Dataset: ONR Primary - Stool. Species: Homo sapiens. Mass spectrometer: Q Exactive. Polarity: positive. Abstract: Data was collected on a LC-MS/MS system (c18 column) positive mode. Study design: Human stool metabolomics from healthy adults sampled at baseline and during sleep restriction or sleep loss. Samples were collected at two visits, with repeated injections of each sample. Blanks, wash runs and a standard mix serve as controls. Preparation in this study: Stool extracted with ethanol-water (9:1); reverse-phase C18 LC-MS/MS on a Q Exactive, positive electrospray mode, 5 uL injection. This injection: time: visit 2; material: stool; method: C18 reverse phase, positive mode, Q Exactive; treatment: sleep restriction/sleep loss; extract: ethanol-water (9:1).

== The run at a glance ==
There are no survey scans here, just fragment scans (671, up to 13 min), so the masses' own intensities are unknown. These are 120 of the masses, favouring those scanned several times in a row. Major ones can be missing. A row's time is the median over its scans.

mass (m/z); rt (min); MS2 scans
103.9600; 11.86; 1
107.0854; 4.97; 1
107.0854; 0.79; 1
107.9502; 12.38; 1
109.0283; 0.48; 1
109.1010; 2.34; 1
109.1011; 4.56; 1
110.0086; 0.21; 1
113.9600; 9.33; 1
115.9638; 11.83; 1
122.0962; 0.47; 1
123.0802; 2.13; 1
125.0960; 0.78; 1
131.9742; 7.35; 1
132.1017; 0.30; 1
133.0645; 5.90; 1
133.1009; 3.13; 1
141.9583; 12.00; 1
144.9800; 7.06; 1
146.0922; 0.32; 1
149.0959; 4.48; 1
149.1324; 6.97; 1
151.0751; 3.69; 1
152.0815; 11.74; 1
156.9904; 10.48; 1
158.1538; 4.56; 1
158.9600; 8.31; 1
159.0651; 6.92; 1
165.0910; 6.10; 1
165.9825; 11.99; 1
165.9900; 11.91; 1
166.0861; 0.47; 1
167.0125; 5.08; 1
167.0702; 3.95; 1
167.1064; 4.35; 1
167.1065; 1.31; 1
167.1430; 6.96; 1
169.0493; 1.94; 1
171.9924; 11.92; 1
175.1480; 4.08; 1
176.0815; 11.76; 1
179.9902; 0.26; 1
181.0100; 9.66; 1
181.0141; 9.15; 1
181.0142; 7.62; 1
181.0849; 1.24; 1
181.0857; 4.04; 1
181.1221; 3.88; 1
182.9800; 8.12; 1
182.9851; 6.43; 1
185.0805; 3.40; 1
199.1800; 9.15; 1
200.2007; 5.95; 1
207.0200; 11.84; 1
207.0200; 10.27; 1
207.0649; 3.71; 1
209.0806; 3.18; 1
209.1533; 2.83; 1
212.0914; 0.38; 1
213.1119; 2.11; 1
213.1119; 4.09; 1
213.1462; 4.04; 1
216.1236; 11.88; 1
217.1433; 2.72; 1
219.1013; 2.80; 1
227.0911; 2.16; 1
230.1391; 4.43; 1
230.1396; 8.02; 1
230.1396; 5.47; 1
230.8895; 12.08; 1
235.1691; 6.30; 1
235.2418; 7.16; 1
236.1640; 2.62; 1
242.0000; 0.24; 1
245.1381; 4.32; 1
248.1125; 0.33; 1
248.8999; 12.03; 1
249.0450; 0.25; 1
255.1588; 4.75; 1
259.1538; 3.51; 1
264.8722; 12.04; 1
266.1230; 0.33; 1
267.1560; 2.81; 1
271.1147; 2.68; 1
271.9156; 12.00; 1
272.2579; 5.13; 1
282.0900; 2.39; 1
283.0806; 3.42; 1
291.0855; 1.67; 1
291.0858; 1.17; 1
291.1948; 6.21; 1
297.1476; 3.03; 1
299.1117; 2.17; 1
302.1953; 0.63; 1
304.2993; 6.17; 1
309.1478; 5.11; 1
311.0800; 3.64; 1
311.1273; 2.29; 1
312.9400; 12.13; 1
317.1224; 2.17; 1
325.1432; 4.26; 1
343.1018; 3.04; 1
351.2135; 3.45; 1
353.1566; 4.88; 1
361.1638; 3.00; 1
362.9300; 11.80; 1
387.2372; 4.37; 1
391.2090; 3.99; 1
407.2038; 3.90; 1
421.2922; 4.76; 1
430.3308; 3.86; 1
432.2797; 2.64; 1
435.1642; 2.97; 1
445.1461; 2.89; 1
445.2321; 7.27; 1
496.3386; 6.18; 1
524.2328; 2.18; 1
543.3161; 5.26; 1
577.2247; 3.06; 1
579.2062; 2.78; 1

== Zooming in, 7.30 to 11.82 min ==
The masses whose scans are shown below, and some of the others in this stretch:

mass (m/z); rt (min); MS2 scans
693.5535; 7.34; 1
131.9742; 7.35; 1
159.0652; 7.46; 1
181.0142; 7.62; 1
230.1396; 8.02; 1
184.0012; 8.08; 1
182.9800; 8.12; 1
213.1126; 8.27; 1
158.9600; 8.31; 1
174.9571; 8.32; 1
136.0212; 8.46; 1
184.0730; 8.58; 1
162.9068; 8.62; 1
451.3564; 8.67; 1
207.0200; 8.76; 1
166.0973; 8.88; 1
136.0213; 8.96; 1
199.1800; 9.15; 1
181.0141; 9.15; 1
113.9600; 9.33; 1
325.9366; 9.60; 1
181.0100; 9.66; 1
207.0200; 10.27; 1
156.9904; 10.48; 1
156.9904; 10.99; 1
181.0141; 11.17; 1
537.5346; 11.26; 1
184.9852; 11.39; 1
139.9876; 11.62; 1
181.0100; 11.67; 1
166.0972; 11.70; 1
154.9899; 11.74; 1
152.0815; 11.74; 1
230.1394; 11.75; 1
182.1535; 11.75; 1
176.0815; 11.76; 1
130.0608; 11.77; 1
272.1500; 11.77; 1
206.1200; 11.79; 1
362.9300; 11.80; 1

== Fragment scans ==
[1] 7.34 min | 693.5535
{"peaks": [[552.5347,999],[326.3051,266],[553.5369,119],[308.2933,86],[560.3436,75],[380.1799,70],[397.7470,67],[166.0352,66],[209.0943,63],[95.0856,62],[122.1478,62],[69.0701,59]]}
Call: Likely the lipid PE-Cer 35:0;O3 (C37H77N2O7P, [M+H]+). Estimated probability 0.88.
Peaks:
69.0701 C5H9+
95.0856 C7H11+
209.0943 C8H18O4P+
326.3051 C20H40NO2+
552.5347 C35H70NO3+

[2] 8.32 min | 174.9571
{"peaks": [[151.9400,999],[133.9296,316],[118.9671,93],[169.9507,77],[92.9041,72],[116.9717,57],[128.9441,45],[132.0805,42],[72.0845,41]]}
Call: Reads as inorganic or metal-containing ion. Estimated probability 0.80.

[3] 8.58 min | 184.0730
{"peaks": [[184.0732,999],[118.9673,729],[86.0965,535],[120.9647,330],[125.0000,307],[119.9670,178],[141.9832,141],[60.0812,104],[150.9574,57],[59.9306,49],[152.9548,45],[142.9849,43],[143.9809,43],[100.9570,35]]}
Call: The ion is C5H15NO4P+.

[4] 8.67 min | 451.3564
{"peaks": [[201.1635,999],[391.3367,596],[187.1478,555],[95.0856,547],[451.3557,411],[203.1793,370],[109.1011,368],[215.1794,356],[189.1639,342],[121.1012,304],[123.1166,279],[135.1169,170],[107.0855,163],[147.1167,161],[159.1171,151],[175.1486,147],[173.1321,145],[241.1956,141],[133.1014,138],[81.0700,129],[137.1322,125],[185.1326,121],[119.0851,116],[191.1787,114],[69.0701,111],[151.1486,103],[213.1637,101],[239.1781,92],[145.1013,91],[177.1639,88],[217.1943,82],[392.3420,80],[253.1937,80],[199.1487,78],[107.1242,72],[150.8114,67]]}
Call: The ion is C31H47O2+. Estimated probability 1.00. Class: Prenol lipids.
Peaks:
69.0701 C5H9+
81.0700 C6H9+
95.0856 C7H11+
107.0855 C8H11+
109.1011 C8H13+
119.0851 C9H11+
121.1012 C9H13+
123.1166 C9H15+
133.1014 C10H13+
135.1169 C10H15+
137.1322 C10H17+
145.1013 C11H13+
147.1167 C11H15+
151.1486 C11H19+
159.1171 C12H15+
173.1321 C13H17+
175.1486 C13H19+
177.1639 C13H21+
185.1326 C14H17+
187.1478 C14H19+
189.1639 C14H21+
191.1787 C14H23+
199.1487 C15H19+
201.1635 C15H21+
203.1793 C15H23+
213.1637 C16H21+
215.1794 C16H23+
217.1943 C16H25+
241.1956 C18H25+
391.3367 C29H43+ (loss of C2H4O2)
451.3557 precursor

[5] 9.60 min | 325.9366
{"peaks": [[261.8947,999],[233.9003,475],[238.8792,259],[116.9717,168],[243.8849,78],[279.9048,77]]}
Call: Reads as inorganic or metal-containing ion. Estimated probability 0.80.

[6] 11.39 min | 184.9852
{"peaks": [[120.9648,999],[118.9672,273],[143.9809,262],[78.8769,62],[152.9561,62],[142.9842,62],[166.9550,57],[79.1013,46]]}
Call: Reads as inorganic or metal-containing ion. Estimated probability 0.80.

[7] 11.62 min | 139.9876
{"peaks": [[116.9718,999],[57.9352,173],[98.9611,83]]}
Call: Reads as inorganic or metal-containing ion. Estimated probability 0.80.

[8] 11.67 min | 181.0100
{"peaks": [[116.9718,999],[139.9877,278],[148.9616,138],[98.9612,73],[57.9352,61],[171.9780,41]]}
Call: Reads as inorganic or metal-containing ion. Estimated probability 0.80.

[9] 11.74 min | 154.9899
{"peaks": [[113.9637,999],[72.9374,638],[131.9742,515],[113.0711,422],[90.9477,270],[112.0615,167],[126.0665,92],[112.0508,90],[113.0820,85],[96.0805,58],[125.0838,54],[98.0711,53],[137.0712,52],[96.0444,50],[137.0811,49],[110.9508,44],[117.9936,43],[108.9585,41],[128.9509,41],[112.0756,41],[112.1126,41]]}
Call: Likely iron adduct ion: FeC4H7N2O+. Estimated probability 0.94.

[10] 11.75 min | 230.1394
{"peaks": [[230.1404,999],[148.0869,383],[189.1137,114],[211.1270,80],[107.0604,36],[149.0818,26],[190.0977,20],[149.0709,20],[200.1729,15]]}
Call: [M+H]+ of C12H15N5; best candidate, uncertain: Cc1cc(Nc2cc(C)nc(C)n2)nc(C)n1. Estimated probability 0.51.
Peaks:
107.0604 C6H7N2+
148.0869 C8H10N3+ (loss of C4H6N2)
149.0818 C7H9N4+ (loss of C5H7N)
189.1137 C10H13N4+ (loss of C2H3N)
230.1404 precursor
Structure candidates for C12H15N5 [M+H]+, most likely first:
0.51 Cc1cc(Nc2cc(C)nc(C)n2)nc(C)n1
0.49 none of these

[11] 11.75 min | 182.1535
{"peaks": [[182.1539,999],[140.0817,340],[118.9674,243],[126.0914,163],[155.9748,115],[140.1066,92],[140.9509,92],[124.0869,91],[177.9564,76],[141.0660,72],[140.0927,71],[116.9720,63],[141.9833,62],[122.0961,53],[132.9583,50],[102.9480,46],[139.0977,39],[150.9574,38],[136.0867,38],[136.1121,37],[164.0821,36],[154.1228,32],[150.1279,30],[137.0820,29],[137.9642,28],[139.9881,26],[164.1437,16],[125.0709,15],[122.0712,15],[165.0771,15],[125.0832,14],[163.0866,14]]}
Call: Ion formula probably C11H20NO+. This spectrum alone may not be enough to confirm it.

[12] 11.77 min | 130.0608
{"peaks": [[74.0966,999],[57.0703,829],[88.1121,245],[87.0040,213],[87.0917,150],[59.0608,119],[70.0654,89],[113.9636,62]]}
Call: The ion is C4H8N3O2+. This scan alone may not settle the call.

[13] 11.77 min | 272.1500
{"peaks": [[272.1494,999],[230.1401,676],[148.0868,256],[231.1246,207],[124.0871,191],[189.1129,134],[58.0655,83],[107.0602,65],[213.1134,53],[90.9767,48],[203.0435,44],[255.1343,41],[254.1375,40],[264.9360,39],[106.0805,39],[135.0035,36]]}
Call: Ion formula probably C14H18N5O+. This ion alone may not settle the call. Estimated probability 0.77.
Peaks:
58.0655 C3H8N+
107.0602 C6H7N2+
124.0871 C6H10N3+
148.0868 C8H10N3+
189.1129 C10H13N4+ (loss of C4H5NO)
213.1134 C12H13N4+ (loss of C2H5NO)
230.1401 C12H16N5+ (loss of C2H2O)
231.1246 C12H15N4O+ (loss of C2H3N)
272.1494 precursor

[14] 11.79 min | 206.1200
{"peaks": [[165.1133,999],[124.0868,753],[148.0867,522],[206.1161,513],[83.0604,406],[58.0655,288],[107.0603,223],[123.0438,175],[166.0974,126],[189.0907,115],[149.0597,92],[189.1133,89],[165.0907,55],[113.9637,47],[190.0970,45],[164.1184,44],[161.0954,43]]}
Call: By mass alone: 58.0655 C3H8N+.

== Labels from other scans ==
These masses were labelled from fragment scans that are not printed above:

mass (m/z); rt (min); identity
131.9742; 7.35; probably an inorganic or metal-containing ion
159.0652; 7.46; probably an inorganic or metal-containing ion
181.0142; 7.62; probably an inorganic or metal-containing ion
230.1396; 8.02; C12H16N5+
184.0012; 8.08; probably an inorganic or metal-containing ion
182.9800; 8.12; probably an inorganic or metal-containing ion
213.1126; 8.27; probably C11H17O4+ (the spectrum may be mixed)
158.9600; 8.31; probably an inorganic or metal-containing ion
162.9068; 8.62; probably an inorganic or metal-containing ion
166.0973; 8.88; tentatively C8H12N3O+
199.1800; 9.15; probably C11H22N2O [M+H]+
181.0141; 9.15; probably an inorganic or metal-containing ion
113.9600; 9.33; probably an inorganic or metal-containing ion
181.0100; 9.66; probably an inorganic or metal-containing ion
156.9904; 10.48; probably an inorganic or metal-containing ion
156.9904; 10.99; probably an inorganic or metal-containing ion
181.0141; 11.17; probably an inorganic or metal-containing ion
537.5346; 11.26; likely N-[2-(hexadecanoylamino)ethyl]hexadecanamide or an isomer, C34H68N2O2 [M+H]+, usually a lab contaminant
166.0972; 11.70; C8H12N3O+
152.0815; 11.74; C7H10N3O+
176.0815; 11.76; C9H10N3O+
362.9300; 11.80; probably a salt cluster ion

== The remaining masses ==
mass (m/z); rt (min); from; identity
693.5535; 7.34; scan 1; likely PE-Cer 35:0;O3, C37H77N2O7P [M+H]+
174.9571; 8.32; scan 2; probably an inorganic or metal-containing ion
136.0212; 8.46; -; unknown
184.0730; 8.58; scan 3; probably C5H15NO4P+
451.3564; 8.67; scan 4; C31H47O2+
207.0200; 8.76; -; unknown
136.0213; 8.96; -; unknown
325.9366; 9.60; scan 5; probably an inorganic or metal-containing ion
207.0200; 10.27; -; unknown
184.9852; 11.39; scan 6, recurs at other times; probably an inorganic or metal-containing ion (perhaps background, or a peak's tail)
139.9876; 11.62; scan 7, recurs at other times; probably an inorganic or metal-containing ion (perhaps background, or a peak's tail)
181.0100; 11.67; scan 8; probably an inorganic or metal-containing ion
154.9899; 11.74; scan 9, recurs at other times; probably an iron adduct ion (perhaps background, or a peak's tail)
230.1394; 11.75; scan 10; tentatively Cc1cc(Nc2cc(C)nc(C)n2)nc(C)n1, C12H15N5 [M+H]+
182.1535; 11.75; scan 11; tentatively C11H20NO+
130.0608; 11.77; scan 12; probably C4H8N3O2+
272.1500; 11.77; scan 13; tentatively C14H18N5O+
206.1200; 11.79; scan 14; unknown